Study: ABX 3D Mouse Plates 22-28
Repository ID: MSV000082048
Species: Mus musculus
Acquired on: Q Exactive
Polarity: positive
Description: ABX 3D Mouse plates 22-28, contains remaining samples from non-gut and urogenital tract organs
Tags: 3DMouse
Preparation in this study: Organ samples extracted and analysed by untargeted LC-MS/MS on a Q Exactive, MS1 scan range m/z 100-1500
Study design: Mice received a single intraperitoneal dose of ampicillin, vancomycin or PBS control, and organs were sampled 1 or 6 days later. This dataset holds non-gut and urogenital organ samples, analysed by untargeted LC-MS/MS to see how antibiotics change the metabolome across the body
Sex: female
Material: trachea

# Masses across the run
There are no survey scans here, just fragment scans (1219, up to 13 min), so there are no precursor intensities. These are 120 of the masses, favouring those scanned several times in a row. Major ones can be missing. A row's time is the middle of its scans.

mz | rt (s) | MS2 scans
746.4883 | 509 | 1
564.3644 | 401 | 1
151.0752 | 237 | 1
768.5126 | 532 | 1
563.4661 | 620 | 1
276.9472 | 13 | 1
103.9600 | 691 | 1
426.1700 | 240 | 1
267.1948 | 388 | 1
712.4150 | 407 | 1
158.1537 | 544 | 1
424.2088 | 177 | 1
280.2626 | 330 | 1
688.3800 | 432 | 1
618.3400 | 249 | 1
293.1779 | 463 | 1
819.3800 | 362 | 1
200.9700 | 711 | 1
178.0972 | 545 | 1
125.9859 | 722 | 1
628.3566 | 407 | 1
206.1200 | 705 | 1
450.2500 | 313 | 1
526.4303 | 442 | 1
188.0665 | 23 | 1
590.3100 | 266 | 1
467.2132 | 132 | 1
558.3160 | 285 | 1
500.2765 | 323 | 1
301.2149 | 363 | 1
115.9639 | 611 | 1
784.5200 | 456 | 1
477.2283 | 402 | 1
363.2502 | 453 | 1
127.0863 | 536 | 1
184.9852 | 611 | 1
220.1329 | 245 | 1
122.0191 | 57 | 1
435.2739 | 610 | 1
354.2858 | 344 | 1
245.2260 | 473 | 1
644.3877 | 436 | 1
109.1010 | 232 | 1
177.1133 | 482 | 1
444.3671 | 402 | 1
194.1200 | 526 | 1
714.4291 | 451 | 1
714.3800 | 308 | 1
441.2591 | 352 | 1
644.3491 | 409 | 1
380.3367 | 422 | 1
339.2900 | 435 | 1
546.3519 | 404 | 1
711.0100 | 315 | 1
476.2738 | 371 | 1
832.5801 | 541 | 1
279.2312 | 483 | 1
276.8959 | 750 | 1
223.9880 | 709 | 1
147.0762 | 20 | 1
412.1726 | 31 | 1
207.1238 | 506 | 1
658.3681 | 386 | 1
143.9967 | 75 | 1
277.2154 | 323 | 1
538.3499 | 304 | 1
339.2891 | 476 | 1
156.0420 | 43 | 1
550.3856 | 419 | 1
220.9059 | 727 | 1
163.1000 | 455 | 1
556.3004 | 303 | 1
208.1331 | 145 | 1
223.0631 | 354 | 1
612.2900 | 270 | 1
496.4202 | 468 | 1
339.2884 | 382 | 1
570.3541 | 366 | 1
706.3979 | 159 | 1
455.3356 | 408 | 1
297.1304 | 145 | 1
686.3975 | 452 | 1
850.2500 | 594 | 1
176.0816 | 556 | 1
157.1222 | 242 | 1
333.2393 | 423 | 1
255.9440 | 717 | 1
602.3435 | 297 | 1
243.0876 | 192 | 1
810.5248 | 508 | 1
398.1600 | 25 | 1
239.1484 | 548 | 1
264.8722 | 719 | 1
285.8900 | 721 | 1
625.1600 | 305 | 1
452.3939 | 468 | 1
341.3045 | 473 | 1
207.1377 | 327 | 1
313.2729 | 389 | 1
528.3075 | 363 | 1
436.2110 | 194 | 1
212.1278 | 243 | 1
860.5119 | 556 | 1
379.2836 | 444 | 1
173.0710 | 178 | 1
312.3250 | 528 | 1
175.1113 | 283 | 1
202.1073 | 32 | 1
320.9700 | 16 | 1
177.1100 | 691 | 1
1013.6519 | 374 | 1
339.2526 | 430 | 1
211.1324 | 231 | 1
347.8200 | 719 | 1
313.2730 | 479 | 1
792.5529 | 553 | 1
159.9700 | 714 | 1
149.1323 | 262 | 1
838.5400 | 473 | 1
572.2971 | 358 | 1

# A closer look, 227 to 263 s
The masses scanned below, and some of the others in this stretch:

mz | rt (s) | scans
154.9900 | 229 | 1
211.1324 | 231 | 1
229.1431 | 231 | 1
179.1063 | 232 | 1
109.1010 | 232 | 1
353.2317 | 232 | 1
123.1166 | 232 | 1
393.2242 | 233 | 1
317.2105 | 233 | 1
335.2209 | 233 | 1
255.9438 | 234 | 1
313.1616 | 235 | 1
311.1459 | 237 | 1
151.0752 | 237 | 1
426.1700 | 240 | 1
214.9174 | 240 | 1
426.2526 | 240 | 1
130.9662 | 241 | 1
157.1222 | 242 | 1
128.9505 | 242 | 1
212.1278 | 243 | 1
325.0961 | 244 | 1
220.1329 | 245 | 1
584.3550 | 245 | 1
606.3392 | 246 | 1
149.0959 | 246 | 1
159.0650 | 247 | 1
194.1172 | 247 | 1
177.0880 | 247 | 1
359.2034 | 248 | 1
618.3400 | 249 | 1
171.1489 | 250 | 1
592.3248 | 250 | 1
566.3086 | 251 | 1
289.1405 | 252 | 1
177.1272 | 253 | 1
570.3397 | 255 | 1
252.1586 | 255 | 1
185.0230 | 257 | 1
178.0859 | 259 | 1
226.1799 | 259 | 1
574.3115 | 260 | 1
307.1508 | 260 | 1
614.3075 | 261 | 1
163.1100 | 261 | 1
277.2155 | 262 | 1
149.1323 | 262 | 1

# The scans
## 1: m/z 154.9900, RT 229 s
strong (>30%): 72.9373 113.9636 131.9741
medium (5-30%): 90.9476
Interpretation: Reads as inorganic or metal-containing ion. (p = 0.80)

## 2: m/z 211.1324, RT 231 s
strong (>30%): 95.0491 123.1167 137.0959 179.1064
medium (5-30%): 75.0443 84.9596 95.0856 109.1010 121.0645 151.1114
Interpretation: Composition C12H19O3+; not identified further. (p = 1.00).
Peak assignments:
m/z 179.1064 C11H15O2+ loss of CH4O
m/z 151.1114 C10H15O+ loss of C2H4O2
m/z 137.0959 C9H13O+ loss of C3H6O2
m/z 123.1167 C9H15+ loss of C3H4O3
m/z 121.0645 C8H9O+ loss of C4H10O2
m/z 109.1010 C8H13+
m/z 95.0856 C7H11+
m/z 95.0491 C6H7O+
m/z 75.0443 C3H7O2+

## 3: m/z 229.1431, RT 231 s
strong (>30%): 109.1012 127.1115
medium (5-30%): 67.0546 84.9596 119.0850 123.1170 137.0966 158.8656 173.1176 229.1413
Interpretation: Likely formula C12H20O4 ([M+H]+, ion C12H21O4+). (p = 0.93). Class: Keto acids and derivatives.
Peak assignments:
m/z 229.1413 precursor
m/z 173.1176 C9H17O3+ loss of C3H4O
m/z 137.0966 C9H13O+ loss of C3H8O3
m/z 127.1115 C8H15O+
m/z 123.1170 C9H15+
m/z 119.0850 C9H11+
m/z 109.1012 C8H13+
m/z 67.0546 C5H7+

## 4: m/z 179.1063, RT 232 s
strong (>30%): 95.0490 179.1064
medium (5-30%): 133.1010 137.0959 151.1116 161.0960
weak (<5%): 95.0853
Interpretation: Composition C11H15O2+; not identified further. (p = 1.00).
Peak assignments:
m/z 179.1064 precursor
m/z 161.0960 C11H13O+ loss of H2O
m/z 151.1116 C10H15O+ loss of CO
m/z 137.0959 C9H13O+ loss of C2H2O
m/z 133.1010 C10H13+ loss of CH2O2
m/z 95.0853 C7H11+ loss of C4H4O2
m/z 95.0490 C6H7O+ loss of C5H8O

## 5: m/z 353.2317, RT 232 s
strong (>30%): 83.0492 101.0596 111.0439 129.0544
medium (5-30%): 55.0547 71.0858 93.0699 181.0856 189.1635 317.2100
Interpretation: Composition C20H33O5+; not identified further. (p = 1.00).
Peak assignments:
m/z 317.2100 C20H29O3+ loss of 2 H2O
m/z 189.1635 C14H21+
m/z 181.0856 C10H13O3+
m/z 129.0544 C6H9O3+
m/z 111.0439 C6H7O2+
m/z 101.0596 C5H9O2+
m/z 93.0699 C7H9+
m/z 83.0492 C5H7O+
m/z 71.0858 C5H11+
m/z 55.0547 C4H7+

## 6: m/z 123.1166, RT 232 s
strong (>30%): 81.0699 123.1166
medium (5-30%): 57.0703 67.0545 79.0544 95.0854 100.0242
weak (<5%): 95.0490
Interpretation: Composition C9H15+; not identified further. (p = 1.00).
Peak assignments:
m/z 123.1166 precursor
m/z 95.0854 C7H11+ loss of C2H4
m/z 81.0699 C6H9+ loss of C3H6
m/z 79.0544 C6H7+ loss of C3H8
m/z 67.0545 C5H7+ loss of C4H8
m/z 57.0703 C4H9+ loss of C5H6

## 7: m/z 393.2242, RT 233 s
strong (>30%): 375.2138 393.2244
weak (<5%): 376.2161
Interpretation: Likely formula C20H34O6 ([M+Na]+, ion C20H34NaO6+). (p = 0.77).
Structure candidates for C20H34O6 [M+Na]+, most likely first:
6-keto-PGF1a, CCCCCC(O)C=CC1C(O)CC(O)C1CC(=O)CCCCC(=O)O (0.38)
CCCCCC(O)C=CC1OC(C(O)CC=CCCCC(=O)O)CC1O (0.10)
CC1(O)CC23CC1CCC2C(C)(O)C1CC(O)C(C)(C)C1(O)C(O)C3O (0.07)
not listed (0.45)
Peak assignments:
m/z 393.2244 precursor
m/z 375.2138 C20H32NaO5+ loss of H2O

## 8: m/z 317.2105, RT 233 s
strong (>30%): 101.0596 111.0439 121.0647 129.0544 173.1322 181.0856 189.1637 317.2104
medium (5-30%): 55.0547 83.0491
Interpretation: Composition C20H29O3+; not identified further. (p = 1.00).
Peak assignments:
m/z 317.2104 precursor
m/z 189.1637 C14H21+
m/z 181.0856 C10H13O3+
m/z 173.1322 C13H17+
m/z 129.0544 C6H9O3+
m/z 121.0647 C8H9O+
m/z 111.0439 C6H7O2+
m/z 101.0596 C5H9O2+
m/z 83.0491 C5H7O+
m/z 55.0547 C4H7+

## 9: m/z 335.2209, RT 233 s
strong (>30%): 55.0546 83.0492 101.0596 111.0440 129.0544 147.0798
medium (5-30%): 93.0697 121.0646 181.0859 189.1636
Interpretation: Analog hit: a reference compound | CCC=CCC(O)C=CC1C(O)CC2OC(=CCCCC(=O)O)CC21 | [M+H]+ | delta -15.9949 | -O. (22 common, 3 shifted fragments) Formula C20H30O4, [M+H]+. The link is tentative.
Peak assignments:
m/z 181.0859 C10H13O3+
m/z 147.0798 C10H11O+
m/z 129.0544 C6H9O3+
m/z 121.0646 C8H9O+
m/z 111.0440 C6H7O2+
m/z 101.0596 C5H9O2+
m/z 93.0697 C7H9+
m/z 83.0492 C5H7O+
m/z 55.0546 C4H7+

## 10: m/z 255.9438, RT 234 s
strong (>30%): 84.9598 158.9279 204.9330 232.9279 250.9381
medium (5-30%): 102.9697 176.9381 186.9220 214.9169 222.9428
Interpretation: Reads as inorganic or metal-containing ion. (p = 0.80)

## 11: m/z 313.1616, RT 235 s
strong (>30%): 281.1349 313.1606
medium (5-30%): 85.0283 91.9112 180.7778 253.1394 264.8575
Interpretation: Mass differences fit CH4O to 281.1349. Small ions: 85.0283 C4H5O2+. Ranked ion formulas (unconfirmed): C20H25OS+ 0.15. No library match.

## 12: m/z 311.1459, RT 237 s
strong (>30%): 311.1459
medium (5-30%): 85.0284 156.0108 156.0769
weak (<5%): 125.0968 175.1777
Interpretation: The ion at 156.0769 would be the monomer if this is a proton-bound dimer. Small ions: 156.0769 C6H10N3O2+, 85.0284 C4H5O2+. No formula scored well. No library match.

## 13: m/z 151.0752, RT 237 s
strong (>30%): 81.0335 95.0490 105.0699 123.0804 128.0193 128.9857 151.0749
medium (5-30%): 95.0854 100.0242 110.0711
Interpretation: Composition C9H11O2+; not identified further. (p = 1.00).
Peak assignments:
m/z 151.0749 precursor
m/z 123.0804 C8H11O+ loss of CO
m/z 105.0699 C8H9+ loss of CH2O2
m/z 95.0854 C7H11+ loss of C2O2
m/z 95.0490 C6H7O+ loss of C3H4O
m/z 81.0335 C5H5O+ loss of C4H6O

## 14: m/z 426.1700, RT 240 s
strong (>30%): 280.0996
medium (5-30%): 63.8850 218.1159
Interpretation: Best ion formula, uncertain: C19H28N3O6S+. This scan alone may not settle the call. (p = 0.70).
Peak assignments:
m/z 280.0996 C14H18NO3S+

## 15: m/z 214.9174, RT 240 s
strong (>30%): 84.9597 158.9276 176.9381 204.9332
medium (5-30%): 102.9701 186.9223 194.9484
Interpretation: Reads as inorganic or metal-containing ion. (p = 0.80)

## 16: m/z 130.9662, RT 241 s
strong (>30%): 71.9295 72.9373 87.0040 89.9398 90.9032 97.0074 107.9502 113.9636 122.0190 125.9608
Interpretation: Likely iron adduct ion: FeC2H5NO2+. (p = 0.97)

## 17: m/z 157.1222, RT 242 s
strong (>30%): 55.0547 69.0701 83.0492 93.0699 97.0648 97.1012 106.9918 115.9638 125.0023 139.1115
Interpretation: Likely formula C9H16O2 ([M+H]+, ion C9H17O2+). (p = 0.72).
Structure candidates for C9H16O2 [M+H]+, most likely first:
Delta-nonalactone, CCCCC1CCCC(=O)O1 (0.10)
not listed (0.90)
Peak assignments:
m/z 139.1115 C9H15O+ loss of H2O
m/z 97.1012 C7H13+ loss of C2H4O2
m/z 97.0648 C6H9O+ loss of C3H8O
m/z 93.0699 C7H9+
m/z 83.0492 C5H7O+ loss of C4H10O
m/z 69.0701 C5H9+ loss of C4H8O2
m/z 55.0547 C4H7+

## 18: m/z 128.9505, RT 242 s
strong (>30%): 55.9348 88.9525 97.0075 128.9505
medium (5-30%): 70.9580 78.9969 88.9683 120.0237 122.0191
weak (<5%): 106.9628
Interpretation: Reads as inorganic or metal-containing ion. (p = 0.80)

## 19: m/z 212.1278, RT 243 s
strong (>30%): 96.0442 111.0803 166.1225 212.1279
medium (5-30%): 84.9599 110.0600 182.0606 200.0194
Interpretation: Composition C11H18NO3+; not identified further. (p = 1.00).
Peak assignments:
m/z 212.1279 precursor
m/z 166.1225 C10H16NO+ loss of CH2O2
m/z 111.0803 C7H11O+
m/z 110.0600 C6H8NO+
m/z 96.0442 C5H6NO+

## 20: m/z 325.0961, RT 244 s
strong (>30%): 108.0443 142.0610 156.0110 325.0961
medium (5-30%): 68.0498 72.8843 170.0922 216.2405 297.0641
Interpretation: Likely formula C13H16N4O4S ([M+H]+, ion C13H17N4O4S+). (p = 0.99). Class: Benzene and substituted derivatives.
Structure candidates for C13H16N4O4S [M+H]+, most likely first:
CCOc1nc(NS(=O)(=O)c2ccc(N)cc2)cc(OC)n1 (in silico) (0.09)
CCOc1cc(NS(=O)(=O)c2ccc(N)cc2)nc(OC)n1 (in silico) (0.05)
CCOc1cc(OC)nc(NS(=O)(=O)c2ccc(N)cc2)n1 (in silico) (0.03)
not listed (0.83)
Peak assignments:
m/z 325.0961 precursor
m/z 297.0641 C11H13N4O4S+ loss of C2H4
m/z 170.0922 C7H12N3O2+
m/z 156.0110 C6H6NO2S+
m/z 142.0610 C5H8N3O2+
m/z 108.0443 C6H6NO+
m/z 68.0498 C4H6N+

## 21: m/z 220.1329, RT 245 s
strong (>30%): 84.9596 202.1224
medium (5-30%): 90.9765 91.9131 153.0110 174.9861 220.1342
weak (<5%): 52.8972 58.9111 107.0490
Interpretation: Composition C13H18NO2+; not identified further. (p = 0.94).
Peak assignments:
m/z 220.1342 precursor
m/z 202.1224 C13H16NO+ loss of H2O
m/z 107.0490 C7H7O+

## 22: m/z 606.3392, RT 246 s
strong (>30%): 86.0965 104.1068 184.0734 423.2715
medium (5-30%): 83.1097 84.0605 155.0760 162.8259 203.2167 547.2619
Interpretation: Small ions: 104.1068 C5H14NO+, 86.0965 C5H12N+. No formula scored well. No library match.

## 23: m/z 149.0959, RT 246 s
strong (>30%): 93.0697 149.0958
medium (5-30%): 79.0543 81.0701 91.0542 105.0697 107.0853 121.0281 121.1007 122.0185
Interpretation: Composition C10H13O+; not identified further. (p = 1.00).
Peak assignments:
m/z 149.0958 precursor
m/z 121.1007 C9H13+ loss of CO
m/z 107.0853 C8H11+ loss of C2H2O
m/z 105.0697 C8H9+ loss of C2H4O
m/z 93.0697 C7H9+ loss of C3H4O
m/z 91.0542 C7H7+ loss of C3H6O
m/z 81.0701 C6H9+ loss of C4H4O
m/z 79.0543 C6H7+ loss of C4H6O

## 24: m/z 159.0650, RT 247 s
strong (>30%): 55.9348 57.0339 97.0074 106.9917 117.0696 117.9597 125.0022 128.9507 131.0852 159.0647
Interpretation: Best ion formula, uncertain: C7H11O4+. This scan alone may not settle the call.

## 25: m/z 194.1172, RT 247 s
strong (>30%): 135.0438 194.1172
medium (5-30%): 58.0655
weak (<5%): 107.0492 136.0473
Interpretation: Tentatively (4-carboxyphenyl)methyl-trimethylazanium, C[N+](C)(C)Cc1ccc(C(=O)O)cc1 (C11H16NO2, [M]+). (p = 0.57).
Structure candidates for C11H16NO2 [M]+, most likely first:
(4-carboxyphenyl)methyl-trimethylazanium, C[N+](C)(C)Cc1ccc(C(=O)O)cc1 (0.57)
(3-carboxyphenyl)methyl-trimethylazanium, C[N+](C)(C)Cc1cccc(C(=O)O)c1 (0.06)
not listed (0.37)
Peak assignments:
m/z 194.1172 precursor
m/z 135.0438 C8H7O2+ loss of C3H9N
m/z 107.0492 C7H7O+ loss of C4H9NO
m/z 58.0655 C3H8N+

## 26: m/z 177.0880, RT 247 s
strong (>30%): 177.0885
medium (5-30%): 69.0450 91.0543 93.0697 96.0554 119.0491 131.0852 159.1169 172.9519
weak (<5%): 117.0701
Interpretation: Best ion formula, uncertain: C7H9N6+. The call may need more than this one scan.

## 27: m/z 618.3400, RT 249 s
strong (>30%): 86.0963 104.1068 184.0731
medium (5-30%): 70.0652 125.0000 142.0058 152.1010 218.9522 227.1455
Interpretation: A weak lead: PC 22:4;O2, C30H52NO10P, [M+H]+. This scan alone may not settle the call. (p = 0.51).
Peak assignments:
m/z 184.0731 C5H15NO4P+
m/z 125.0000 C2H6O4P+
m/z 104.1068 C5H14NO+
m/z 86.0963 C5H12N+
m/z 70.0652 C4H8N+

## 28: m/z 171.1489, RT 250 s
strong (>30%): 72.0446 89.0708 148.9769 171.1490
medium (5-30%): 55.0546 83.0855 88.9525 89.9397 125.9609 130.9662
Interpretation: Tentatively 3-Cyclohexyl-1,1-dimethylurea, CN(C)C(=O)NC1CCCCC1 (C9H18N2O, [M+H]+). (p = 0.59).
Structure candidates for C9H18N2O [M+H]+, most likely first:
3-Cyclohexyl-1,1-dimethylurea, CN(C)C(=O)NC1CCCCC1 (0.59)
not listed (0.41)
Peak assignments:
m/z 171.1490 precursor
m/z 89.0708 C3H9N2O+ loss of C6H10
m/z 83.0855 C6H11+ loss of C3H8N2O
m/z 72.0446 C3H6NO+ loss of C6H13N
m/z 55.0546 C4H7+

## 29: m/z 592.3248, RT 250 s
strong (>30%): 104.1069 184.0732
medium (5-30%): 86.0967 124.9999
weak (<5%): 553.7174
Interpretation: Likely formula C28H50NO10P ([M+H]+, ion C28H51NO10P+). This scan alone may not settle the call. (p = 0.80).
Structure candidates for C28H50NO10P [M+H]+, most likely first:
2-(prostaglandin H2)-glycero-3-phosphocholine, CCCCCC(O)C=CC1C2CC(OO2)C1CC=CCCCC(=O)OC(CO)COP(=O)([O-])OCC[N+](C)(C)C (0.13)
2-(prostaglandin E2)-glycero-3-phosphocholine, CCCCCC(O)C=CC1C(O)CC(=O)C1CC=CCCCC(=O)OC(CO)COP(=O)([O-])OCC[N+](C)(C)C (0.09)
not listed (0.78)
Peak assignments:
m/z 184.0732 C5H15NO4P+
m/z 124.9999 C2H6O4P+
m/z 104.1069 C5H14NO+
m/z 86.0967 C5H12N+

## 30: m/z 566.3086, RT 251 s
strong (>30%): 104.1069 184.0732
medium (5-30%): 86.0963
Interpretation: Best ion formula, uncertain: C26H49NO10P+. (p = 0.63).
Peak assignments:
m/z 184.0732 C5H15NO4P+
m/z 104.1069 C5H14NO+
m/z 86.0963 C5H12N+

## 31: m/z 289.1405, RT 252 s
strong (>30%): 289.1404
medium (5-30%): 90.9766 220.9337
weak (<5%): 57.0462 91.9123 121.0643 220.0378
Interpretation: Best ion formula, uncertain: C15H22NaO4+. This scan alone may not settle the call.

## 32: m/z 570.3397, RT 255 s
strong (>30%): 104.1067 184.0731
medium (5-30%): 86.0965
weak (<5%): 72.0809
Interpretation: A weak lead: LPC 18:1;O3, C26H52NO10P, [M+H]+. (p = 0.94).
Peak assignments:
m/z 184.0731 C5H15NO4P+
m/z 104.1067 C5H14NO+
m/z 86.0965 C5H12N+
m/z 72.0809 C4H10N+

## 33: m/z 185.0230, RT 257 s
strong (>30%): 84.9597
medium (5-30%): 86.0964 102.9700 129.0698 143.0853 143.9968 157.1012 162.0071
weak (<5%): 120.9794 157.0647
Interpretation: Likely calcium adduct ion: CaC5H9N2O3+. (p = 0.93)

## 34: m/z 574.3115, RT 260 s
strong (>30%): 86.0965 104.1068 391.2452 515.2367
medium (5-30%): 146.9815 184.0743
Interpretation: A weak lead: LPC 18:2;O2, C26H50NO9P, [M+Na]+. (p = 0.80).
Peak assignments:
m/z 515.2367 C23H41NaO9P+ loss of C3H9N
m/z 391.2452 C21H36NaO5+
m/z 146.9815 C2H5NaO4P+
m/z 104.1068 C5H14NO+
m/z 86.0965 C5H12N+

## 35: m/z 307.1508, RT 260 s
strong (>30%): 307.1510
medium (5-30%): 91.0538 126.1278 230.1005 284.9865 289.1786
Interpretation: Best ion formula, uncertain: C15H24NaO5+. This ion alone may not settle the call.

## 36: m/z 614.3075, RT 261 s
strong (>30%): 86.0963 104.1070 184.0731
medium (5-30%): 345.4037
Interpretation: Best ion formula, uncertain: C30H49NO10P+. (p = 0.90). Class: Glycerophospholipids.
Peak assignments:
m/z 184.0731 C5H15NO4P+
m/z 104.1070 C5H14NO+
m/z 86.0963 C5H12N+

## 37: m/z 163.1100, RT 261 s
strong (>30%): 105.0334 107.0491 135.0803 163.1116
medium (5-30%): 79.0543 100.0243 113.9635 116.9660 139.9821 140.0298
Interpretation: Likely formula C11H14O ([M+H]+, ion C11H15O+). (p = 0.87).
Peak assignments:
m/z 163.1116 precursor
m/z 135.0803 C9H11O+ loss of C2H4
m/z 107.0491 C7H7O+ loss of C4H8
m/z 105.0334 C7H5O+ loss of C4H10
m/z 79.0543 C6H7+ loss of C5H8O

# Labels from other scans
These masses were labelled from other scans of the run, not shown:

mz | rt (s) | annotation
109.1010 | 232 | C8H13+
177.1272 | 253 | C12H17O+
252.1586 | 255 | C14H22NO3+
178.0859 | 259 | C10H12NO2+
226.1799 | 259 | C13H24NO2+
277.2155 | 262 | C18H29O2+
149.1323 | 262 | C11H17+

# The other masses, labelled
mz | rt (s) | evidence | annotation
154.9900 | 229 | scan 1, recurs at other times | probably an inorganic or metal-containing ion (perhaps background, or a peak's tail)
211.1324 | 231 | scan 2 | C12H19O3+
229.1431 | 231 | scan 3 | probably C12H20O4 [M+H]+
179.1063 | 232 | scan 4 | C11H15O2+
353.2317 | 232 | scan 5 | C20H33O5+
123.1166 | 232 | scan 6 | C9H15+
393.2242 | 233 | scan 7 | probably C20H34O6 [M+Na]+
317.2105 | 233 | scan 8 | C20H29O3+
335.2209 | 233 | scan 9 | probably C20H30O4 [M+H]+
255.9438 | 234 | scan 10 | probably an inorganic or metal-containing ion
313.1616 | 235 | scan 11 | unknown
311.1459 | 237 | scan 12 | unknown
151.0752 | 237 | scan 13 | C9H11O2+
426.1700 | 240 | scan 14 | tentatively C19H28N3O6S+
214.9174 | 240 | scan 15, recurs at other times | probably an inorganic or metal-containing ion (perhaps background, or a peak's tail)
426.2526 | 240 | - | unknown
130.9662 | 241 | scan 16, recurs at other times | probably an iron adduct ion (perhaps background, or a peak's tail)
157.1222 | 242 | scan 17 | probably C9H16O2 [M+H]+
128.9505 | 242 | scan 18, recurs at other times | probably an inorganic or metal-containing ion (perhaps background, or a peak's tail)
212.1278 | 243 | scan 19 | C11H18NO3+
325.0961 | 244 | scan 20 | probably C13H16N4O4S [M+H]+
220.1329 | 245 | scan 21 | C13H18NO2+
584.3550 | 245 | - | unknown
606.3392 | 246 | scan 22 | unknown
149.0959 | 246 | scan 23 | C10H13O+
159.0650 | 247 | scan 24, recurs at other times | tentatively C7H11O4+ (perhaps background, or a peak's tail)
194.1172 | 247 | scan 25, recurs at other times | tentatively (4-carboxyphenyl)methyl-trimethylazanium, C11H16NO2 [M]+, usually a lab contaminant (perhaps background, or a peak's tail)
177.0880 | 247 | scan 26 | tentatively C7H9N6+
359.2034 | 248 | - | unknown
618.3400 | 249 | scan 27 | tentatively PC 22:4;O2, C30H52NO10P [M+H]+
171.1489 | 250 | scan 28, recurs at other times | tentatively 3-Cyclohexyl-1,1-dimethylurea, C9H18N2O [M+H]+ (perhaps background, or a peak's tail)
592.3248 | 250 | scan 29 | probably C28H50NO10P [M+H]+
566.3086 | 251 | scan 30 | tentatively C26H49NO10P+
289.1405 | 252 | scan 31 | tentatively C15H22NaO4+
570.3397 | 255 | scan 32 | tentatively LPC 18:1;O3, C26H52NO10P [M+H]+
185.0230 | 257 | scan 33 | probably a calcium adduct ion
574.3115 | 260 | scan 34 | tentatively LPC 18:2;O2, C26H50NO9P [M+Na]+
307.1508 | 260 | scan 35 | tentatively C15H24NaO5+
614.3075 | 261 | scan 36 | tentatively C30H49NO10P+
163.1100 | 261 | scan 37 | probably C11H14O [M+H]+